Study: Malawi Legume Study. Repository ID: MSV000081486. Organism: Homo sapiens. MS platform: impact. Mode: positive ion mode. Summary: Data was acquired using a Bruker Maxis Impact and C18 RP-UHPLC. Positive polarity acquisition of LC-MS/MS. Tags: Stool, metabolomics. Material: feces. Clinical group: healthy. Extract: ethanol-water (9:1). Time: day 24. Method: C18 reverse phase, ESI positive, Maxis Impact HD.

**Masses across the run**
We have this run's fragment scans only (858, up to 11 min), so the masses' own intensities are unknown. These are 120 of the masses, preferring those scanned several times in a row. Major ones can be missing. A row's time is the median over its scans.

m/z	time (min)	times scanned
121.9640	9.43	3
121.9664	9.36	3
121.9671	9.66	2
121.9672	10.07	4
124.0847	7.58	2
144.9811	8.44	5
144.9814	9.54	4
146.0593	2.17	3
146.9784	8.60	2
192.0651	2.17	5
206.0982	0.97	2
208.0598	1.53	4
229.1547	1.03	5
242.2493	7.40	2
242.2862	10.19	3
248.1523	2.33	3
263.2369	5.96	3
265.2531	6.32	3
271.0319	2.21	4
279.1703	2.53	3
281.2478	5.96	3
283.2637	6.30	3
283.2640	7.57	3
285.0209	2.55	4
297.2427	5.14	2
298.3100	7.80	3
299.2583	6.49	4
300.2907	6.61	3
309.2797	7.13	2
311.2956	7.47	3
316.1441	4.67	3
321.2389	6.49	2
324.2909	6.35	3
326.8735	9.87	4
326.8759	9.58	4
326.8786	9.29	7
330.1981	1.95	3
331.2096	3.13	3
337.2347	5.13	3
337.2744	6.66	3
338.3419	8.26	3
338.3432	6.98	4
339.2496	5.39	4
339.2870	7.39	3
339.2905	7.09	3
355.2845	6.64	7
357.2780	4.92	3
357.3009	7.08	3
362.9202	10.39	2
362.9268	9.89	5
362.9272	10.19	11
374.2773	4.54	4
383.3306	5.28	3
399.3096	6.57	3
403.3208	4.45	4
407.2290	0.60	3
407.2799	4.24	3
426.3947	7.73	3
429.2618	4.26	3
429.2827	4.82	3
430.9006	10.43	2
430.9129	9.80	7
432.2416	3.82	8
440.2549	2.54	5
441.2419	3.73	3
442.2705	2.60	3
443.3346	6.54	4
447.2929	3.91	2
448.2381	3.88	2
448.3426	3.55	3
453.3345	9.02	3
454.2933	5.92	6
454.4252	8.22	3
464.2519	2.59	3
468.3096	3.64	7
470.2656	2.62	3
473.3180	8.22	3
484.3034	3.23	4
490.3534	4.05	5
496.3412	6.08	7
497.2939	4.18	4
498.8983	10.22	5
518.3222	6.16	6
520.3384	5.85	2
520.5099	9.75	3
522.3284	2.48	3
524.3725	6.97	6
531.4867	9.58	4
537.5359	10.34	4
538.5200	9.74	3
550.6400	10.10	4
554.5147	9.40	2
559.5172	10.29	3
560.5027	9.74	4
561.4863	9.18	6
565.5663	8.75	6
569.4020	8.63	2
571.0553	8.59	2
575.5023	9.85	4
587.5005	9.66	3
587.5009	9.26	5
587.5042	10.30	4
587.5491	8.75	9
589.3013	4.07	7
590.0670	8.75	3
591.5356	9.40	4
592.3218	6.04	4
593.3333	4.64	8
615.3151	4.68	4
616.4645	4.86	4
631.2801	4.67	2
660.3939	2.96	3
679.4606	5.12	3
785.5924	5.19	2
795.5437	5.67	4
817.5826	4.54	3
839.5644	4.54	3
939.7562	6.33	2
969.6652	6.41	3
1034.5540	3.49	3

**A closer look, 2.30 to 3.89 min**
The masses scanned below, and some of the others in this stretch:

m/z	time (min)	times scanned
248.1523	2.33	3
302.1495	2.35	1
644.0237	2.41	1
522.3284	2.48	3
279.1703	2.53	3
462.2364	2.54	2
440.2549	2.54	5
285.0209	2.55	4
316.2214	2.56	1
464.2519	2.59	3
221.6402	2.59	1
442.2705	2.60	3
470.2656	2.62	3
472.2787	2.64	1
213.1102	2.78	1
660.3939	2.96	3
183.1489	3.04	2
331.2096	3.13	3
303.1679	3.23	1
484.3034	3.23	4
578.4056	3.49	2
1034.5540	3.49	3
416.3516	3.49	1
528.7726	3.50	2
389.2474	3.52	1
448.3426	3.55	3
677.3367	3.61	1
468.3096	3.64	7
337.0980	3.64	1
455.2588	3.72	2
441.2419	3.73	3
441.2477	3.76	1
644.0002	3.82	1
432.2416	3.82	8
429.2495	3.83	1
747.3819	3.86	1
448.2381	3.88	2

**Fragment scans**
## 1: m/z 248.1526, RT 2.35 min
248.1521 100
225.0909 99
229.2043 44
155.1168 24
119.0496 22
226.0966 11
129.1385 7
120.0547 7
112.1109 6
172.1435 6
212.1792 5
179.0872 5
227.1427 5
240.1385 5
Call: Fragments with one fitting formula: 172.1435 C8H18N3O+, 129.1385 C7H17N2+, 112.1109 C7H14N+. No confident formula. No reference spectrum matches.

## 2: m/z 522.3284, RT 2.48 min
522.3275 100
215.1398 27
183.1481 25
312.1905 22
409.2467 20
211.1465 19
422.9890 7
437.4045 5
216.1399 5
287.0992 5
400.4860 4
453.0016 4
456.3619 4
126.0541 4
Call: Likely formula C26H43N5O6 ([M+H]+, ion C26H44N5O6+). A better scan would help confirm this.
Possible structures for C26H43N5O6 [M+H]+ (probability):
- CCC(C)C(N)C(=O)N1CCCC1C(=O)N1CCCC1C(=O)N1CCCC1C(=O)NC(C(=O)O)C(C)C (in silico) 0.08
- CC(C)CC(N)C(=O)N1CCCC1C(=O)N1CCCC1C(=O)N1CCCC1C(=O)NC(C(=O)O)C(C)C (in silico) 0.07
- something else 0.85
Assigned peaks:
- 126.0541 = C6H8NO2+
- 215.1398 = C10H19N2O3+
- 216.1399 = C14H18NO+
- 287.0992 = C10H15N4O6+
- 312.1905 = C15H26N3O4+
- 522.3275 = C26H44N5O6+ precursor

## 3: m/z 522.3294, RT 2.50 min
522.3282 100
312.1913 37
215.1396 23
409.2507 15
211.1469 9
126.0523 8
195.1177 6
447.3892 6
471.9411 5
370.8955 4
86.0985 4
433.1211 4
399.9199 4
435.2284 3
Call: Likely formula C26H43N5O6 ([M+H]+, ion C26H44N5O6+). Class: Polypeptides. A better scan would help confirm this.
Possible structures for C26H43N5O6 [M+H]+ (probability):
- CCC(C)C(N)C(=O)N1CCCC1C(=O)N1CCCC1C(=O)N1CCCC1C(=O)NC(C(=O)O)C(C)C (in silico) 0.08
- CC(C)CC(N)C(=O)N1CCCC1C(=O)N1CCCC1C(=O)N1CCCC1C(=O)NC(C(=O)O)C(C)C (in silico) 0.07
- something else 0.85
Assigned peaks:
- 195.1177 = C15H15+
- 211.1469 = C16H19+
- 215.1396 = C10H19N2O3+
- 312.1913 = C15H26N3O4+
- 409.2507 = C25H33N2O3+
- 522.3282 = C26H44N5O6+ precursor

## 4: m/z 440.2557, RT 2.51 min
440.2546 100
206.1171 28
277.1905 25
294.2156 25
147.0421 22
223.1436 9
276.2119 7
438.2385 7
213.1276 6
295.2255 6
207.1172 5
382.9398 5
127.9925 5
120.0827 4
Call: Likely formula C25H33N3O4 ([M+H]+, ion C25H34N3O4+).
Possible structures for C25H33N3O4 [M+H]+ (probability):
- O=C(C=Cc1ccc(O)cc1)NCCCCNCCCNC(=O)CCc1ccc(O)cc1 (in silico) 0.13
- something else 0.87
Assigned peaks:
- 206.1171 = C12H16NO2+
- 207.1172 = C16H15+
- 213.1276 = C15H17O+
- 223.1436 = C12H19N2O2+
- 277.1905 = C16H25N2O2+
- 294.2156 = C16H28N3O2+
- 440.2546 = C25H34N3O4+ precursor

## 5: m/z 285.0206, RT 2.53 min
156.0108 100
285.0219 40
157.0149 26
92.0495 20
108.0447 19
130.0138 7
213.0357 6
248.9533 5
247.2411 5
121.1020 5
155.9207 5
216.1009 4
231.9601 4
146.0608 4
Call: [M+H]+ of C10H9ClN4O2S, probably Sulfachloropyridazine, Nc1ccc(S(=O)(=O)Nc2ccc(Cl)nn2)cc1. Class: Benzene and substituted derivatives.
Possible structures for C10H9ClN4O2S [M+H]+ (probability):
- Sulfachloropyridazine, Nc1ccc(S(=O)(=O)Nc2ccc(Cl)nn2)cc1 0.87
- Sulfaclozine, Nc1ccc(S(=O)(=O)Nc2cncc(Cl)n2)cc1 0.04
- something else 0.09
Assigned peaks:
- 92.0495 = C6H6N+
- 108.0447 = C6H6NO+
- 146.0608 = C9H8NO+
- 156.0108 = C6H6NO2S+
- 285.0219 = C10H10ClN4O2S+ precursor

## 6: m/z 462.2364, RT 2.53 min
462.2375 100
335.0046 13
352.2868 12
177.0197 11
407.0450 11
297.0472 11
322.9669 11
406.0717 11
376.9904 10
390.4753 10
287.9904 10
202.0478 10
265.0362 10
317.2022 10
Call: Elutes with scan 4, and the two masses fit one molecule, C25H33N3O4, as [M+H]+ there and [M+Na]+ here. So this ion is probably C25H33N3NaO4+.

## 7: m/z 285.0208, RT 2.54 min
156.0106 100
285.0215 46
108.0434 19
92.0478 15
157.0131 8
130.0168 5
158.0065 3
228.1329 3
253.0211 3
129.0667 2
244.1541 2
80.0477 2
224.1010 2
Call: [M+H]+ of C10H9ClN4O2S; best candidate, uncertain: Sulfachloropyridazine, Nc1ccc(S(=O)(=O)Nc2ccc(Cl)nn2)cc1. Class: Benzene and substituted derivatives. A better scan would help confirm this.
Possible structures for C10H9ClN4O2S [M+H]+ (probability):
- Sulfachloropyridazine, Nc1ccc(S(=O)(=O)Nc2ccc(Cl)nn2)cc1 0.52
- Sulfaclozine, Nc1ccc(S(=O)(=O)Nc2cncc(Cl)n2)cc1 0.34
- sulfachlorpyrazine, Nc1ccc(S(=O)(=O)Nc2cnc(Cl)cn2)cc1 0.03
- something else 0.11
Assigned peaks:
- 130.0168 = C4H5ClN3+
- 156.0106 = C6H6NO2S+
- 285.0215 = C10H10ClN4O2S+ precursor

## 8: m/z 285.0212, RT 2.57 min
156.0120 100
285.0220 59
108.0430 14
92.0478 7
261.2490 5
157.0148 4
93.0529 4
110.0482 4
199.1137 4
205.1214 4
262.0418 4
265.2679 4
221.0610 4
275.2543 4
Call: [M+H]+ of C10H9ClN4O2S, probably Sulfachloropyridazine, Nc1ccc(S(=O)(=O)Nc2ccc(Cl)nn2)cc1.
Possible structures for C10H9ClN4O2S [M+H]+ (probability):
- Sulfachloropyridazine, Nc1ccc(S(=O)(=O)Nc2ccc(Cl)nn2)cc1 0.86
- Sulfaclozine, Nc1ccc(S(=O)(=O)Nc2cncc(Cl)n2)cc1 0.04
- something else 0.10
Assigned peaks:
- 156.0120 = C6H6NO2S+
- 285.0220 = C10H10ClN4O2S+ precursor

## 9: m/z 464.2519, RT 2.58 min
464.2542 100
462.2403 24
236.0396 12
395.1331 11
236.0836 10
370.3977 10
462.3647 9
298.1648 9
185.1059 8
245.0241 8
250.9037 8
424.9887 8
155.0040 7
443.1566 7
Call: Composition C25H35N3NaO4+; not identified further. This ion alone may not settle the call.

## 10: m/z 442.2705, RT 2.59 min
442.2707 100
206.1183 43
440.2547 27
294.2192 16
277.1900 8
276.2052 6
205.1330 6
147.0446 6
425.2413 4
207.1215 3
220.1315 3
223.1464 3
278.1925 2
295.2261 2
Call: Likely formula C25H35N3O4 ([M+H]+, ion C25H36N3O4+). Class: Phenols.
Possible structures for C25H35N3O4 [M+H]+ (probability):
- NCCCCN(CCCNC(=O)CCc1ccc(O)cc1)C(=O)CCc1ccc(O)cc1 (in silico) 0.11
- O=C(CCc1ccc(O)cc1)NCCCCNCCCNC(=O)CCc1ccc(O)cc1 (in silico) 0.05
- something else 0.84
Assigned peaks:
- 147.0446 = C9H7O2+
- 205.1330 = C12H17N2O+
- 206.1183 = C12H16NO2+
- 277.1900 = C16H25N2O2+
- 295.2261 = C18H31O3+
- 425.2413 = C25H33N2O4+ (loss of NH3)
- 442.2707 = C25H36N3O4+ precursor

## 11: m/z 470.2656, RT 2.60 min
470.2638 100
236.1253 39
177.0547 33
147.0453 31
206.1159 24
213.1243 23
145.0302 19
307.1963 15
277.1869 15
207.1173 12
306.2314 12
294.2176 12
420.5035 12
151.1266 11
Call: Likely formula C26H35N3O5 ([M+H]+, ion C26H36N3O5+). A better scan would help confirm this.
Possible structures for C26H35N3O5 [M+H]+ (probability):
- COc1cc(C=CC(=O)NCCCCNCCCNC(=O)CCc2ccc(O)cc2)ccc1O (in silico) 0.07
- COc1cc(C=CC(=O)NCCCNCCCCNC(=O)CCc2ccc(O)cc2)ccc1O (in silico) 0.04
- something else 0.89
Assigned peaks:
- 147.0453 = C9H7O2+
- 177.0547 = C10H9O3+
- 213.1243 = C10H17N2O3+
- 236.1253 = C8H18N3O5+
- 294.2176 = C16H28N3O2+
- 470.2638 = C26H36N3O5+ precursor

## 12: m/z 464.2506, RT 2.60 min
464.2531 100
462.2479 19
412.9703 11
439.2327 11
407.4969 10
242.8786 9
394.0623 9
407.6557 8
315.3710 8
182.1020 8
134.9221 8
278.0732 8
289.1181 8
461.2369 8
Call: Elutes with scan 10, and the two masses fit one molecule, C25H35N3O4, as [M+H]+ there and [M+Na]+ here. The ion is then C25H35N3NaO4+.

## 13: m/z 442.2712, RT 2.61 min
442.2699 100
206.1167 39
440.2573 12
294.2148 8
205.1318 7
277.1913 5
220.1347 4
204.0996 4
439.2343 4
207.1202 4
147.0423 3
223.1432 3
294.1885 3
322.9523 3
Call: Tentative composition C25H36N3O4+. A better scan would help confirm this.
Assigned peaks:
- 204.0996 = C7H14N3O4+
- 206.1167 = C12H16NO2+
- 220.1347 = C13H18NO2+
- 223.1432 = C12H19N2O2+
- 277.1913 = C16H25N2O2+
- 442.2699 = C25H36N3O4+ precursor

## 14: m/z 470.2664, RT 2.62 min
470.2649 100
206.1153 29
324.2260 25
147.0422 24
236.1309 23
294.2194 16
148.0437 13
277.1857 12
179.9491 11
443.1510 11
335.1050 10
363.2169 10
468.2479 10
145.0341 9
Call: Likely formula C26H35N3O5 ([M+H]+, ion C26H36N3O5+). A better scan would help confirm this.
Possible structures for C26H35N3O5 [M+H]+ (probability):
- COc1cc(C=CC(=O)NCCCCNCCCNC(=O)CCc2ccc(O)cc2)ccc1O (in silico) 0.06
- COc1cc(C=CC(=O)NCCCNCCCCNC(=O)CCc2ccc(O)cc2)ccc1O (in silico) 0.04
- something else 0.90
Assigned peaks:
- 324.2260 = C17H30N3O3+
- 363.2169 = C21H31O5+
- 470.2649 = C26H36N3O5+ precursor

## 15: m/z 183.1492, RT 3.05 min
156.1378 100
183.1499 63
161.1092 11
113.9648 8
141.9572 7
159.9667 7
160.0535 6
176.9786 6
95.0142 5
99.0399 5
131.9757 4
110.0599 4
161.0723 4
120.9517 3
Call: Likely formula C10H18N2O ([M+H]+, ion C10H19N2O+). A better scan would help confirm this.
Assigned peaks:
- 156.1378 = C9H18NO+ (loss of HCN)
- 183.1499 = C10H19N2O+ precursor

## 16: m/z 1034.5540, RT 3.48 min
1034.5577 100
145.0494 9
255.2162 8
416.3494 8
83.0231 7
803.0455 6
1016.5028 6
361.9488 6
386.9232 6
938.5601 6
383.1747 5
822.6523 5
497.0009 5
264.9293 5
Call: Likely Tomatine, CC1CCC2(NC1)OC1CC3C4CCC5CC(OC6OC(CO)C(OC7OC(CO)C(O)C(OC8OCC(O)C(O)C8O)C7OC7OC(CO)C(O)C(O)C7O)C(O)C6O)CCC5(C)C4CCC3(C)C1C2C or a close isomer (C50H83NO21, [M+H]+).

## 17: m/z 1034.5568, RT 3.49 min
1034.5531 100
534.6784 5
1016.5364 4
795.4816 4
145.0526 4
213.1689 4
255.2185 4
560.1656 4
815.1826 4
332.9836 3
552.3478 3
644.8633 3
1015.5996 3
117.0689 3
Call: Tentative composition C50H84NO21+.

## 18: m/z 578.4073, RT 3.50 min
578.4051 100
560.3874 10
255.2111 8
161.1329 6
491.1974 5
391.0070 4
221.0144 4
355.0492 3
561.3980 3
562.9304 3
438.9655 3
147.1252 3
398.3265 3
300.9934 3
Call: Tentative composition C33H56NO7+. A better scan would help confirm this.

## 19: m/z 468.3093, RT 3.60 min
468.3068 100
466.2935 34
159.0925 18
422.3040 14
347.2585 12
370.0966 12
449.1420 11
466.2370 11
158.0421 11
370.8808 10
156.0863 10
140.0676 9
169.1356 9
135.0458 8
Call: Tentative composition C29H42NO4+. A better scan would help confirm this.

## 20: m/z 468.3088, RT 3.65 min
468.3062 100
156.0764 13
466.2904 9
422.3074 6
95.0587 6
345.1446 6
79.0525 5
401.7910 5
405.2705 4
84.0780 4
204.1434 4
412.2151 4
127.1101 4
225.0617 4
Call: No confident formula. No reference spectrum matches.

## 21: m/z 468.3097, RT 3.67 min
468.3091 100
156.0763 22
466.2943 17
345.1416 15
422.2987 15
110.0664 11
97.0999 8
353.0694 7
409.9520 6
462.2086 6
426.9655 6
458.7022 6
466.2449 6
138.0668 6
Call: Fragments with one fitting formula: 97.0999 C7H13+. No confident formula. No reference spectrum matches.

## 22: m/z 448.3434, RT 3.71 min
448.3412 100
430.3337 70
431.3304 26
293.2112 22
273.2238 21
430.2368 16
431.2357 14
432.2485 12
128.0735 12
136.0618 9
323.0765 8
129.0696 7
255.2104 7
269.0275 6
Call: Composition C27H46NO4+; not identified further.

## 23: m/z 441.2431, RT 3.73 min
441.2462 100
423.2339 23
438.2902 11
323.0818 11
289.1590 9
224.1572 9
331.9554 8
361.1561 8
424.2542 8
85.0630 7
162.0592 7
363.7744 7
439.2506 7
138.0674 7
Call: Mass differences fit H2O to 423.2339. No confident formula. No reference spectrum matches.

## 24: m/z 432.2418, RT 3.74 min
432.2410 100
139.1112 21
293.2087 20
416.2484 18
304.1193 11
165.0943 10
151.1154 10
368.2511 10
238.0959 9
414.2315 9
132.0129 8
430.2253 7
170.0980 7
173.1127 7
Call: Mass differences fit H2O to 414.2315. No confident formula. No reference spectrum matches.

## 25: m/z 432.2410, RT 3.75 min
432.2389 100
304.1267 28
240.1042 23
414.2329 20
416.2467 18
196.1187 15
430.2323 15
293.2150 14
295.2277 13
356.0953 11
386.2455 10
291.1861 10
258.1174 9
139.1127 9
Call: Fragments with one fitting formula: 139.1127 C9H15O+. No confident formula. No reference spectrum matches.

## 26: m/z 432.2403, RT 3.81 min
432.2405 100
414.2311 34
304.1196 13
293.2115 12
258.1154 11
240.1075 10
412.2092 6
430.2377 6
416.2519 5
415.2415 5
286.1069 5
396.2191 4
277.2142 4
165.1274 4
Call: Mass differences fit H2O to 414.2311, 2 H2O to 396.2191. No confident formula. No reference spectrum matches.

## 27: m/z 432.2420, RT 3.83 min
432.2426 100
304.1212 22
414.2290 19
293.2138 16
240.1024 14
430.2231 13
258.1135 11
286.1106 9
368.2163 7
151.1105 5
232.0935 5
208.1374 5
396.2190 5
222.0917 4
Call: Mass differences fit H2O to 414.2290, 2 H2O to 396.2190. No confident formula. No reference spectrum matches.

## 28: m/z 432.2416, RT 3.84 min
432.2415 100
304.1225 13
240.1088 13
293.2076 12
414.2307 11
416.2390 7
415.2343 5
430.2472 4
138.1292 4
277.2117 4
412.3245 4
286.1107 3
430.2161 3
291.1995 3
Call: Mass differences fit H2O to 414.2307. No confident formula. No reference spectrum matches.

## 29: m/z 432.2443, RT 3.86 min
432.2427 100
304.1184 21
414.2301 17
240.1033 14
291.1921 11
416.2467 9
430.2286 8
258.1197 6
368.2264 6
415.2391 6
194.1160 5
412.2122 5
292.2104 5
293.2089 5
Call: Mass differences fit CH2O2 + H2O to 368.2264. No confident formula. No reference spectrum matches.

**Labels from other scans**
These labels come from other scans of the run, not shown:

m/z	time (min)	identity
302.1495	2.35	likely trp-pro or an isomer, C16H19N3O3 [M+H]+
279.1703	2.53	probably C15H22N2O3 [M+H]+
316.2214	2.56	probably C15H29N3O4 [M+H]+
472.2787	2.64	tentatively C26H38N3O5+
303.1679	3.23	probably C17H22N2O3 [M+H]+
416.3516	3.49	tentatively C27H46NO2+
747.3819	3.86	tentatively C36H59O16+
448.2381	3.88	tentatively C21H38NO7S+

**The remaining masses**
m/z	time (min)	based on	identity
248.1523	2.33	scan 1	unassigned
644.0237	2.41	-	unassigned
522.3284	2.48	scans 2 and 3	probably C26H43N5O6 [M+H]+
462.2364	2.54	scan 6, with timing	probably [M+Na]+ of the molecule that gives 440.2549 (C25H33N3O4)
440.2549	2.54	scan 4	probably C25H33N3O4 [M+H]+
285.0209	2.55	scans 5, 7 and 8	likely Sulfachloropyridazine, C10H9ClN4O2S [M+H]+, often an added standard
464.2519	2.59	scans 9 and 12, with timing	probably [M+Na]+ of the molecule that gives 442.2705 (C25H35N3O4)
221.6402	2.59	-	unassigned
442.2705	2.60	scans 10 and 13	probably C25H35N3O4 [M+H]+
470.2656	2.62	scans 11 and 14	probably C26H35N3O5 [M+H]+
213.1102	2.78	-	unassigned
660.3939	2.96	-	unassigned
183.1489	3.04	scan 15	probably C10H18N2O [M+H]+
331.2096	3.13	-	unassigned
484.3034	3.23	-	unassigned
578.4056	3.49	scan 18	tentatively C33H56NO7+
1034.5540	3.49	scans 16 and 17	likely Tomatine or an isomer, C50H83NO21 [M+H]+
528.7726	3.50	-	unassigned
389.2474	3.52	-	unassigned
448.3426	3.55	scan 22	probably C27H46NO4+
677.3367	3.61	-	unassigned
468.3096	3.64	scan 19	tentatively C29H42NO4+
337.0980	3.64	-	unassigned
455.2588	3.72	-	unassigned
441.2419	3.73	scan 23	unassigned
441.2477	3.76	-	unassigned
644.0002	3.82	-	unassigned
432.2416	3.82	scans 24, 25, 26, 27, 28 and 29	unassigned
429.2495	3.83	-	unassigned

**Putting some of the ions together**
- At 2.54 min, 2 masses probably come from one molecule, C25H33N3O4: 440.2549 [M+H]+ and 462.2364 [M+Na]+.
- At 2.60 min, 2 masses probably come from one molecule, C25H35N3O4: 442.2705 [M+H]+ and 464.2519 [M+Na]+.